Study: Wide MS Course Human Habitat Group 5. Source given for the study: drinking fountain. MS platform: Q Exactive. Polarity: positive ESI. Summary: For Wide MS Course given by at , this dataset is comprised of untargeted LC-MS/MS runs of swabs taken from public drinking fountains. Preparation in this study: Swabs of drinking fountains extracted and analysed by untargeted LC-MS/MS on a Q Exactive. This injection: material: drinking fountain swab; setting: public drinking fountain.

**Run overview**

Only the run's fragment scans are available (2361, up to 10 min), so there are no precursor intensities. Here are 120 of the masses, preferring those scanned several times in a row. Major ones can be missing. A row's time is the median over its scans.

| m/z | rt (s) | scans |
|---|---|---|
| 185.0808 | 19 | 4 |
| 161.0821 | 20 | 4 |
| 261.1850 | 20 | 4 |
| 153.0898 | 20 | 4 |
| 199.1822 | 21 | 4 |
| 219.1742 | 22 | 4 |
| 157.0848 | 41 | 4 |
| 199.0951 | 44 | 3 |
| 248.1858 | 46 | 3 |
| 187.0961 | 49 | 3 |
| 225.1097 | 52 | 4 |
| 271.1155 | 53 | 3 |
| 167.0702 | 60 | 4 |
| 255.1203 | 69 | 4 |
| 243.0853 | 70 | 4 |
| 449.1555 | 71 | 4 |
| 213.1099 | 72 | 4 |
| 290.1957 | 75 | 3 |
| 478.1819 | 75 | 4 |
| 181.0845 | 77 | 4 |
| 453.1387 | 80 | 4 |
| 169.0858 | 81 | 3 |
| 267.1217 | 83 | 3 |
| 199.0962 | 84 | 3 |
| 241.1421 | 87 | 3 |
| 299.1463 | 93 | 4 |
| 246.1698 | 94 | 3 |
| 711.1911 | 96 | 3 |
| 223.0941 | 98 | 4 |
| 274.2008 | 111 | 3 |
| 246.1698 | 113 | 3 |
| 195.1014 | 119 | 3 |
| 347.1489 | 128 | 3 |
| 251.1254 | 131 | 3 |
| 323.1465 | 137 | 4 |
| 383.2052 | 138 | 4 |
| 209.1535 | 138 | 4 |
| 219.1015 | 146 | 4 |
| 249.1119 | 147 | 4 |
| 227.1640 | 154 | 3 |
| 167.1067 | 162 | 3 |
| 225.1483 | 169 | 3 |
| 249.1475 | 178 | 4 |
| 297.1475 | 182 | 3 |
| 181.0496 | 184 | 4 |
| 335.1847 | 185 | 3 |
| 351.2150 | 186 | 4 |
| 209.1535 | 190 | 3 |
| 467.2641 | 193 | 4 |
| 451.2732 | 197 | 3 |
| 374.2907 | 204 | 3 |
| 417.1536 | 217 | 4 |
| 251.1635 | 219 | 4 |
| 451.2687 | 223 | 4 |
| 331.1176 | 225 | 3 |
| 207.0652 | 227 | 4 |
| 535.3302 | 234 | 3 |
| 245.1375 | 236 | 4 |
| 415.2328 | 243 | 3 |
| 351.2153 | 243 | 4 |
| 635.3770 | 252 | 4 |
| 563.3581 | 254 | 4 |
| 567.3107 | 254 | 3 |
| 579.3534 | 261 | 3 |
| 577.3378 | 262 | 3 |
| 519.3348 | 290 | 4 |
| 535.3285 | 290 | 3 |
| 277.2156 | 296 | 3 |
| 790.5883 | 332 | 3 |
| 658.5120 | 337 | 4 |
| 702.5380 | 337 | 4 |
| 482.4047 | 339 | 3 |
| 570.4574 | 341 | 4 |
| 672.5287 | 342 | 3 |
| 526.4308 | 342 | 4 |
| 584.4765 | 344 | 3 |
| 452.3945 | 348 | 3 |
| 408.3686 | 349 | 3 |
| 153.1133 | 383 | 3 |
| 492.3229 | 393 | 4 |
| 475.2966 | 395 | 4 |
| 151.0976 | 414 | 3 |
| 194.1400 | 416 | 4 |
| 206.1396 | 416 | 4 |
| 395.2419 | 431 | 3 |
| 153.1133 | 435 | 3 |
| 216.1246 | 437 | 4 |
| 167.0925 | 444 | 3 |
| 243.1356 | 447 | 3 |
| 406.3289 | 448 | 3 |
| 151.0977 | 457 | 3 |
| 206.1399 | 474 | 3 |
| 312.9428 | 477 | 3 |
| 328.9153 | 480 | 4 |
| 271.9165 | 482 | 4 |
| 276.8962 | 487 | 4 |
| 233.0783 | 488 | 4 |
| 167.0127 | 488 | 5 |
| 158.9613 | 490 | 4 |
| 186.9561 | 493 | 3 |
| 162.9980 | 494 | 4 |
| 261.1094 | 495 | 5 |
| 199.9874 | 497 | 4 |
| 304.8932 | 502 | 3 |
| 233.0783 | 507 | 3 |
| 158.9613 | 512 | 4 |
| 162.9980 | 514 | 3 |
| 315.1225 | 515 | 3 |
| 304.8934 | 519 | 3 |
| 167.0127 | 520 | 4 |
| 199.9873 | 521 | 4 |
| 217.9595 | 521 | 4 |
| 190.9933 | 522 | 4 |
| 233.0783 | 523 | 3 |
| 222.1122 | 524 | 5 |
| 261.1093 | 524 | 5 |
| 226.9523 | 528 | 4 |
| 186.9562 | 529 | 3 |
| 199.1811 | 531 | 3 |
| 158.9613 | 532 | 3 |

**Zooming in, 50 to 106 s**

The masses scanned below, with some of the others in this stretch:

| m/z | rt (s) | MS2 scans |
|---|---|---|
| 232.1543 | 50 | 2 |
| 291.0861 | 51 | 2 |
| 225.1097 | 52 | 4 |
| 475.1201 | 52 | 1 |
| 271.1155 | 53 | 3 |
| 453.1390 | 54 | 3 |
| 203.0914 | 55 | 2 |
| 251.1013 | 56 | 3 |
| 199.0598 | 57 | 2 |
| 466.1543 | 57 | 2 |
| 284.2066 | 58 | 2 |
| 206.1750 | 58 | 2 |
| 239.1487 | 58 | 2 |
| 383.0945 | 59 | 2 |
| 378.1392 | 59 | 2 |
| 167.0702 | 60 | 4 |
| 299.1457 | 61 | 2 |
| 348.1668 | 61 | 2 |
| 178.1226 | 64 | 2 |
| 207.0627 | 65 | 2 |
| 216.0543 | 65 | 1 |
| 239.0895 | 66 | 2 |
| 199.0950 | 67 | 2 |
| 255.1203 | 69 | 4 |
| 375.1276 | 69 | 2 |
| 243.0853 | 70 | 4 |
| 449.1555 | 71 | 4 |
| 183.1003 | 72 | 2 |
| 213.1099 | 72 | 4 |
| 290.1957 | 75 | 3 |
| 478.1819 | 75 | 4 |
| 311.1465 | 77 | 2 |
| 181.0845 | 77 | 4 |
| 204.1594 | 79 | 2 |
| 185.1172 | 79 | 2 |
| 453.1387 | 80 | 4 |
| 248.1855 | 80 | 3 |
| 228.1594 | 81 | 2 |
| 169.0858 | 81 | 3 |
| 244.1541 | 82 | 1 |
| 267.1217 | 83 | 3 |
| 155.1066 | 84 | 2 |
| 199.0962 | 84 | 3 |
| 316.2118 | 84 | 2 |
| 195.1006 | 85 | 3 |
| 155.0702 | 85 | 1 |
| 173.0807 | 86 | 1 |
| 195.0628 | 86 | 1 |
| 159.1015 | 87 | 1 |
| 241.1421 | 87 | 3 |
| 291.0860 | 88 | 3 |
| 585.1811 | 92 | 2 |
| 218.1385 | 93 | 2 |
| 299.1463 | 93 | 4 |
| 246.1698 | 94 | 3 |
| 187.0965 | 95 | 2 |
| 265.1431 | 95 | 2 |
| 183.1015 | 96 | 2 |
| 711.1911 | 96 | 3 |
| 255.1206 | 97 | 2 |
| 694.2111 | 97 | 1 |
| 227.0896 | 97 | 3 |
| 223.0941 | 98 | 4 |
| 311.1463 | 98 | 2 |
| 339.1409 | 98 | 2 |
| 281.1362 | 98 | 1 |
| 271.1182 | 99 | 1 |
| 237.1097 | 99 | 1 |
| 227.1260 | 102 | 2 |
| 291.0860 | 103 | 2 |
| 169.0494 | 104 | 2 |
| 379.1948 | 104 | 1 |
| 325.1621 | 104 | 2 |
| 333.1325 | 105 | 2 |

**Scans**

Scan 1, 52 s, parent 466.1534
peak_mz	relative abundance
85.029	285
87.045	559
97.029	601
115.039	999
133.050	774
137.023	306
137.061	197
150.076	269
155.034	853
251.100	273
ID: The ion is C18H28NO13+.

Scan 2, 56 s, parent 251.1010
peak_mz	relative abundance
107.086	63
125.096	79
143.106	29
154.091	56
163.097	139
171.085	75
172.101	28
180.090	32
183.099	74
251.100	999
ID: Small ions: 107.086 C8H11+.

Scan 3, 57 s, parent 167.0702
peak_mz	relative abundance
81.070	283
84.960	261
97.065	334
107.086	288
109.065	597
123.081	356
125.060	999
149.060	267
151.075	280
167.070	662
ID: Formula only (level 4): ion C9H11O3+; adduct uncertain.

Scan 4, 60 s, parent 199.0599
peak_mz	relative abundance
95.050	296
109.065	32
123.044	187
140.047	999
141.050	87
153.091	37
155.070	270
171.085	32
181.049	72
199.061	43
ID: [M+H]+, C9H10O5, COc1cc(C(=O)O)cc(OC)c1O, Syringic acid [level 2]. Belongs to Benzenoids / Benzene and substituted derivatives.

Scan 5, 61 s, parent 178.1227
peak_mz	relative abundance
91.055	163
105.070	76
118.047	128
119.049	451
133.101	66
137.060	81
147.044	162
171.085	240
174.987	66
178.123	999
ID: Assigned ions: 119.049 C8H7O+, 105.070 C8H9+, 91.055 C7H7+. The ion is C11H16NO+.

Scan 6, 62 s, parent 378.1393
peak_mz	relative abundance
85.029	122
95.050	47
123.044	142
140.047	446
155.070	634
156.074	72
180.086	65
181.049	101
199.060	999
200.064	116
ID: Fragment formulas: 199.060 C9H11O5+, 155.070 C8H11O3+. Glucosyringic acid, COc1cc(C(=O)O)cc(OC)c1OC1OC(CO)C(O)C(O)C1O or a close isomer (C15H20O10, [M+NH4]+). Class: Tannins.
Ranked candidates for C15H20O10 [M+NH4]+:
- Glucosyringic acid, COc1cc(C(=O)O)cc(OC)c1OC1OC(CO)C(O)C(O)C1O: 40%
- Benzoic acid + 1O, 2MeO, O-Hex, COc1cc(C(=O)OC2OC(CO)C(O)C(O)C2O)cc(OC)c1O: 12%
- none of these: 48%

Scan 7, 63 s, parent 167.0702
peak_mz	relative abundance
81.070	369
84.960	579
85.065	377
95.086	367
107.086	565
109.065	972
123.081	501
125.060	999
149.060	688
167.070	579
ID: Peaks explained: 125.060 C7H9O2+, 109.065 C7H9O+. The ion is C9H11O3+.

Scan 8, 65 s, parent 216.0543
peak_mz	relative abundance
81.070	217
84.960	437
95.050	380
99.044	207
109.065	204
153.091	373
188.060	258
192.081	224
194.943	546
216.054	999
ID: Precursor loses CO to 188.060. Small ions: 109.065 C7H9O+, 99.044 C5H7O2+, 95.050 C6H7O+, 81.070 C6H9+.

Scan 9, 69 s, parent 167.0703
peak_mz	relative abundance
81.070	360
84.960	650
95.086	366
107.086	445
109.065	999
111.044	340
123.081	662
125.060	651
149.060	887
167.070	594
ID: The ion is C9H11O3+.

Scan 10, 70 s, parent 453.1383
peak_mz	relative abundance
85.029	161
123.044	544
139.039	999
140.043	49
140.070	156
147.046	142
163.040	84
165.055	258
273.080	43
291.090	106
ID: Fragment formulas: 165.055 C9H9O3+, 139.039 C7H7O3+, 123.044 C7H7O2+. Likely formula C21H24O11 ([M+H]+, ion C21H25O11+). Class: Flavonoids.
Ranked candidates for C21H24O11 [M+H]+:
- Catechin 7-O-glucopyranoside, OCC1OC(Oc2cc(O)c3c(c2)OC(c2ccc(O)c(O)c2)C(O)C3)C(O)C(O)C1O: 50%
- Catechin-5-O-glucoside, OCC1OC(Oc2cc(O)cc3c2CC(O)C(c2ccc(O)c(O)c2)O3)C(O)C(O)C1O: 17%
- Catechin 4'-O-glucopyranoside, OCC1OC(Oc2ccc(C3Oc4cc(O)cc(O)c4CC3O)cc2O)C(O)C(O)C1O: 7%
- Catechin 3'-glucoside, OCC1OC(Oc2cc(C3Oc4cc(O)cc(O)c4CC3O)ccc2O)C(O)C(O)C1O: 5%
- none of these: 21%

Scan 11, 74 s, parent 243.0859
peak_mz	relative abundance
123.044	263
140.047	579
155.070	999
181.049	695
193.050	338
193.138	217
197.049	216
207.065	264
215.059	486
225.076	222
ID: Likely formula C11H14O6 ([M+H]+, ion C11H15O6+). Class: Organooxygen compounds.
Ranked candidates for C11H14O6 [M+H]+:
- 2,3-dihydroxy-1-(4-hydroxy-3,5-dimethoxyphenyl)propan-1-one, COc1cc(C(=O)C(O)CO)cc(OC)c1O: 48%
- methyl 2-hydroxy-2-(4-hydroxy-3,5-dimethoxyphenyl)acetate, COC(=O)C(O)c1cc(OC)c(O)c(OC)c1: 4%
- none of these: 48%

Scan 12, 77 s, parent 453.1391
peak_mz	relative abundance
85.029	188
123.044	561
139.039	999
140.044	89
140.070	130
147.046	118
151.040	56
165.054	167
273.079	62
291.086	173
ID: Fragment formulas: 139.039 C7H7O3+, 123.044 C7H7O2+. Likely formula C21H24O11 ([M+H]+, ion C21H25O11+). Class: Flavonoids.
Ranked candidates for C21H24O11 [M+H]+:
- Catechin 7-O-glucopyranoside, OCC1OC(Oc2cc(O)c3c(c2)OC(c2ccc(O)c(O)c2)C(O)C3)C(O)C(O)C1O: 50%
- Catechin-5-O-glucoside, OCC1OC(Oc2cc(O)cc3c2CC(O)C(c2ccc(O)c(O)c2)O3)C(O)C(O)C1O: 17%
- Catechin 4'-O-glucopyranoside, OCC1OC(Oc2ccc(C3Oc4cc(O)cc(O)c4CC3O)cc2O)C(O)C(O)C1O: 7%
- Catechin 3'-glucoside, OCC1OC(Oc2cc(C3Oc4cc(O)cc(O)c4CC3O)ccc2O)C(O)C(O)C1O: 5%
- none of these: 21%

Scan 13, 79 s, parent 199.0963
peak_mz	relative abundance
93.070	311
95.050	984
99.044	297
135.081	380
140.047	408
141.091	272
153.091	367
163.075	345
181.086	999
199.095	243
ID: Fragment formulas: 181.086 C10H13O3+, 163.075 C10H11O2+, 153.091 C9H13O2+, 95.050 C6H7O+. The ion is C10H15O4+.

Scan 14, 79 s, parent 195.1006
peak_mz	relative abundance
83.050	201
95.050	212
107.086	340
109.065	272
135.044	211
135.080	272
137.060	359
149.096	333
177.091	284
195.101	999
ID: Peaks explained: 177.091 C11H13O2+, 149.096 C10H13O+, 137.060 C8H9O2+, 109.065 C7H9O+, 107.086 C8H11+, 95.050 C6H7O+. Likely formula C11H14O3 ([M+H]+, ion C11H15O3+).

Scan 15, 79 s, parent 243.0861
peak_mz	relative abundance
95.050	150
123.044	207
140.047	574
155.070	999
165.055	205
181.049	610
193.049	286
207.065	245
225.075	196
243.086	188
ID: Likely formula C11H14O6 ([M+H]+, ion C11H15O6+). Class: Organooxygen compounds.
Ranked candidates for C11H14O6 [M+H]+:
- 2,3-dihydroxy-1-(4-hydroxy-3,5-dimethoxyphenyl)propan-1-one, COc1cc(C(=O)C(O)CO)cc(OC)c1O: 48%
- methyl 2-hydroxy-2-(4-hydroxy-3,5-dimethoxyphenyl)acetate, COC(=O)C(O)c1cc(OC)c(O)c(OC)c1: 4%
- none of these: 48%

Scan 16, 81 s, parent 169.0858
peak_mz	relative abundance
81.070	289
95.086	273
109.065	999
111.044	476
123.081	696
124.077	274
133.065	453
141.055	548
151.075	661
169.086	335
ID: Peaks explained: 151.075 C9H11O2+, 141.055 C7H9O3+, 133.065 C9H9O+, 111.044 C6H7O2+, 109.065 C7H9O+, 81.070 C6H9+. The ion is C9H13O3+.

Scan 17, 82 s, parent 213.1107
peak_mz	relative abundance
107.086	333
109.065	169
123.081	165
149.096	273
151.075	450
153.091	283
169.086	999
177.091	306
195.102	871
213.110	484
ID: Likely formula C11H16O4 ([M+H]+, ion C11H17O4+).
Ranked candidates for C11H16O4 [M+H]+:
- Piterrione D, CC(=O)CCC1=C(CC(C)O)C(=O)OC1: 14%
- 6,7-dihydroxy-2-propyl-2,4-octadien-4-olide, CCCC1=CC(=CC(O)C(C)O)OC1=O: 4%
- none of these: 82%

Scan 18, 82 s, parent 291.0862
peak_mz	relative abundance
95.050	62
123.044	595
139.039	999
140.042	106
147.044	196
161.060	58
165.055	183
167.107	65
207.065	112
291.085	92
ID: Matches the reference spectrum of epicatechin. Formula C15H14O6, ion [M+H]+, structure Oc1cc(O)c2c(c1)OC(c1ccc(O)c(O)c1)C(O)C2. The spectrum does not separate it from 3`,4,4`,5,7-Pentahydroxyflavan (Oc1cc(O)c2c(c1)OC(c1ccc(O)c(O)c1)CC2O). (Phenylpropanoids and polyketides > Flavonoids)

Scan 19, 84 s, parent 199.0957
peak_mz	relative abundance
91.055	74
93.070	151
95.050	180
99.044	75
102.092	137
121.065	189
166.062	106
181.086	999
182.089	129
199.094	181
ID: Assigned ions: 181.086 C10H13O3+, 121.065 C8H9O+. The ion is C10H15O4+.

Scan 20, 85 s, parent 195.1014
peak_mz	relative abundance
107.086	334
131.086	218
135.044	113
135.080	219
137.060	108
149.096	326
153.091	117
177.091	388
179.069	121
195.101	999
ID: Peaks explained: 177.091 C11H13O2+, 107.086 C8H11+. The ion is C11H15O3+.

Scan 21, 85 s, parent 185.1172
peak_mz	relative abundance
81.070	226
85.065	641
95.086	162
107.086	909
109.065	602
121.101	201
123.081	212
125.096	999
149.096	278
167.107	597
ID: Level 3: related to the [M+H]+ ion of 6-[(2Z)-pent-2-en-1-yl]oxan-2-one, CCC=CCC1CCCC(=O)O1, with +O (+15.9949 Da). (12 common, 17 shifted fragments) That gives C10H16O3 ([M+H]+). Treat the relationship as a lead only.

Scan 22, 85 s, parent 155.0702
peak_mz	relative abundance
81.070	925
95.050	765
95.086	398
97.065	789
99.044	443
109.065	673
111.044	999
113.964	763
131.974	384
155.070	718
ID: The ion is C8H11O3+.

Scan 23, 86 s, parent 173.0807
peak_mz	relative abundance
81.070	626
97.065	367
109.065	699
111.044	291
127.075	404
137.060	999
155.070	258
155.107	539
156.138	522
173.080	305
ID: Assigned product ions: 137.060 C8H9O2+, 109.065 C7H9O+. The ion is C8H13O4+.

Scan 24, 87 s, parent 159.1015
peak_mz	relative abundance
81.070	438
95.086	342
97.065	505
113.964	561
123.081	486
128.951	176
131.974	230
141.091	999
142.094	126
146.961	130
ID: Likely formula C8H14O3 ([M+H]+, ion C8H15O3+).

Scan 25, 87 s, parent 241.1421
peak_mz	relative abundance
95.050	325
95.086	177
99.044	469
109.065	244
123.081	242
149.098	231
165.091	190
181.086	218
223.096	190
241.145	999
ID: The ion is C13H21O4+.
Ranked candidates for C13H20O4 [M+H]+:
- tridecane-2,5,8,11-tetrone, CCC(=O)CCC(=O)CCC(=O)CCC(C)=O: 9%
- tridecane-2,5,8,12-tetrone, CC(=O)CCCC(=O)CCC(=O)CCC(C)=O: 6%
- tridecane-2,5,9,12-tetrone, CC(=O)CCC(=O)CCCC(=O)CCC(C)=O: 6%
- none of these: 79%

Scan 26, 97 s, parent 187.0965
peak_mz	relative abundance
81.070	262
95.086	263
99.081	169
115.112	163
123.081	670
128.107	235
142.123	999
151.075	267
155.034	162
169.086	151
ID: Assigned product ions: 169.086 C9H13O3+, 151.075 C9H11O2+, 115.112 C7H15O+, 99.081 C6H11O+, 95.086 C7H11+, 81.070 C6H9+. Likely formula C9H14O4 ([M+H]+, ion C9H15O4+).

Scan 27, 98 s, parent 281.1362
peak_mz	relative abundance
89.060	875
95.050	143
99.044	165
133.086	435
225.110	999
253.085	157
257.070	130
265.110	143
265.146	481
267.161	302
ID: Small ions: 133.086 C6H13O3+, 99.044 C5H7O2+, 95.050 C6H7O+, 89.060 C4H9O2+. Possible markers: 133.086 (polyethylene glycol unit), 89.060 (polyethylene glycol unit).

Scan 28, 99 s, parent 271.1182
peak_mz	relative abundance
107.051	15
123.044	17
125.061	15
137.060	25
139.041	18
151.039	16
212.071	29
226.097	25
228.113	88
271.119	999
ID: Ranked ion formulas (unconfirmed): C14H15N4O2+, score 0.15. Precursor loses HNCO to 228.113, CH3NO to 226.097, C6H10O4 to 125.061. Small ions: 123.044 C7H7O2+.

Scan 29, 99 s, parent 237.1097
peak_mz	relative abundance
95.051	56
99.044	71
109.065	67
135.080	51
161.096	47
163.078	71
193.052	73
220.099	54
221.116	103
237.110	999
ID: Best ion formula, uncertain: C11H18NaO4+. The call may need more than this one scan.

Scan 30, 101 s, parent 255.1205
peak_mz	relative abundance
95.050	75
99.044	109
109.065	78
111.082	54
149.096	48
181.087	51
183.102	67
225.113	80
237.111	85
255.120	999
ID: Best ion formula, uncertain: C11H20NaO5+. The call may need more than this one scan.

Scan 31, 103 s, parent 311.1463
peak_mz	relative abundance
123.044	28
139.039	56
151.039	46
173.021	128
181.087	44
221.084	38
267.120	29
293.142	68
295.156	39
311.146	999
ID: Best ion formula, uncertain: C14H24NaO6+. This scan alone may not settle the call.

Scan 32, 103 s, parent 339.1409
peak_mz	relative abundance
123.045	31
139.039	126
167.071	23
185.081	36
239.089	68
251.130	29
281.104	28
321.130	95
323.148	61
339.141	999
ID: Best ion formula, uncertain: C15H24NaO7+. The call may need more than this one scan.

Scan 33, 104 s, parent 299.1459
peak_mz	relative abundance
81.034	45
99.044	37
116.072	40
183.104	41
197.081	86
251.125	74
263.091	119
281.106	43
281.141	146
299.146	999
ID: The ion is C13H24NaO6+. This scan alone may not settle the call.

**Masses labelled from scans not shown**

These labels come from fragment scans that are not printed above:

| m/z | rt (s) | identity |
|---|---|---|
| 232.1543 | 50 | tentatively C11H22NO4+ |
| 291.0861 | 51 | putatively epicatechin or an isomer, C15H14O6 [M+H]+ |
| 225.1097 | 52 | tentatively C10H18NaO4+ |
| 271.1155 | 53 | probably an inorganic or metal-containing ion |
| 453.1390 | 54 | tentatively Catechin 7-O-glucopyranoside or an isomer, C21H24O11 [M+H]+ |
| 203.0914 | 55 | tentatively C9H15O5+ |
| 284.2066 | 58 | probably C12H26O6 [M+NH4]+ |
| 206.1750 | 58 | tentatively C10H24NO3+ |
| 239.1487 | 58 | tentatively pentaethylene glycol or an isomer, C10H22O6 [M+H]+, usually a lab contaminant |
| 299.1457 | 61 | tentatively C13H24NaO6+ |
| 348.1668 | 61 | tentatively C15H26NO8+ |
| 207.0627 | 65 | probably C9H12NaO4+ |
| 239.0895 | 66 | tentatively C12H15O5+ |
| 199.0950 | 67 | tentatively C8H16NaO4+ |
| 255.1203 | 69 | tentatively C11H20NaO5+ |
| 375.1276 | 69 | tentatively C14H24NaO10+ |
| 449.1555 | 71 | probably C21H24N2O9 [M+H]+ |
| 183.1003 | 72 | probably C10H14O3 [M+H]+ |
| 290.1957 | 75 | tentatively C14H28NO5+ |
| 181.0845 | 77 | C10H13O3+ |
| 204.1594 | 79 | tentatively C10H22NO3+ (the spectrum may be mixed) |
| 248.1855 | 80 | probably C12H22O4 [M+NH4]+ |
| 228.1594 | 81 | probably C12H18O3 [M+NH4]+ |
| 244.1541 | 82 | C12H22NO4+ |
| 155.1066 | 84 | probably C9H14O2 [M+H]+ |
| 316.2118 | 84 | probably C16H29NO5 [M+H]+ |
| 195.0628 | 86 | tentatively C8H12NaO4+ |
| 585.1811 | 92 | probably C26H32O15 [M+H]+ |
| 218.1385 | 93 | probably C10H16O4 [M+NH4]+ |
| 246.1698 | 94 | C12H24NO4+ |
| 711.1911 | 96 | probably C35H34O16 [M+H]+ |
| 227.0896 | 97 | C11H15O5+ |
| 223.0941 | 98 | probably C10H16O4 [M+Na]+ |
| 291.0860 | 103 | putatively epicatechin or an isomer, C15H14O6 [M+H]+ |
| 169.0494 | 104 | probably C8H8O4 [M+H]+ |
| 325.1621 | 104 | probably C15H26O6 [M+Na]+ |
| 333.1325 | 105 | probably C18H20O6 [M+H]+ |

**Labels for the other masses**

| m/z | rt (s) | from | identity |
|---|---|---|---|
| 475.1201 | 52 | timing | probably [M+Na]+ of the molecule that gives 453.1390 (tentatively Catechin 7-O-glucopyranoside or an isomer) |
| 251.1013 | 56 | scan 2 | unassigned |
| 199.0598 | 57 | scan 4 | putatively Syringic acid, C9H10O5 [M+H]+ |
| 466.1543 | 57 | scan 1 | C18H28NO13+ |
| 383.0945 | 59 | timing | probably [M+Na]+ of the molecule that gives 378.1392 (Glucosyringic acid or an isomer) |
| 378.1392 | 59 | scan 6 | Glucosyringic acid or an isomer, C15H20O10 [M+NH4]+ |
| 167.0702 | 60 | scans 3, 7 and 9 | C9H11O3+ |
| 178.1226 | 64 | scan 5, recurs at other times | C11H16NO+ (perhaps background, or a peak's tail) |
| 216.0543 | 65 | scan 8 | unassigned |
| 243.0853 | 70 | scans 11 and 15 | probably C11H14O6 [M+H]+ |
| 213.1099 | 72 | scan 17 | probably C11H16O4 [M+H]+ |
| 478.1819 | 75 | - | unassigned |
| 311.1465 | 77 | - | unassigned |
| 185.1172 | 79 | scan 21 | probably C10H16O3 [M+H]+ |
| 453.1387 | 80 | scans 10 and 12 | probably C21H24O11 [M+H]+ |
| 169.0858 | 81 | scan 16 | C9H13O3+ |
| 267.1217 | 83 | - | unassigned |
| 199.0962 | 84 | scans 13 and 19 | C10H15O4+ |
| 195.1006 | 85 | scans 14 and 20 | probably C11H14O3 [M+H]+ |
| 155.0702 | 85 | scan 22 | C8H11O3+ |
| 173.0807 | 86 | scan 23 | C8H13O4+ |
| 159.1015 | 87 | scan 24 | probably C8H14O3 [M+H]+ |
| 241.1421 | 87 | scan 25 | C13H21O4+ |
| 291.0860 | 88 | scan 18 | putatively epicatechin or an isomer, C15H14O6 [M+H]+ |
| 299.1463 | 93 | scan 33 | probably C13H24NaO6+ |
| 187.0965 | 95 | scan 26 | probably C9H14O4 [M+H]+ |
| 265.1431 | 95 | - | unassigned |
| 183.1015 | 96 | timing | probably [M+H-H2O]+ of the molecule that gives 218.1385 (C10H16O4) |
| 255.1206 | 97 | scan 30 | tentatively C11H20NaO5+ |
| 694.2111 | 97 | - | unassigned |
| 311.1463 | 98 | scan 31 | tentatively C14H24NaO6+ |
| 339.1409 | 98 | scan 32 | tentatively C15H24NaO7+ |
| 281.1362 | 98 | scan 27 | unassigned |
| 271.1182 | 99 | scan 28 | unassigned |
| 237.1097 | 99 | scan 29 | tentatively C11H18NaO4+ |
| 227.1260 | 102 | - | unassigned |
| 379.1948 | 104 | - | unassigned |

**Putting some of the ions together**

- At 54 s, 2 masses probably come from one molecule, tentatively Catechin 7-O-glucopyranoside or an isomer (C21H24O11): 453.1390 [M+H]+ and 475.1201 [M+Na]+.
- At 59 s, 2 masses probably come from one molecule, Glucosyringic acid or an isomer (C15H20O10): 378.1392 [M+NH4]+ and 383.0945 [M+Na]+.
- At 93 s, 2 masses probably come from one molecule, C10H16O4: 218.1385 [M+NH4]+ and 183.1015 [M+H-H2O]+.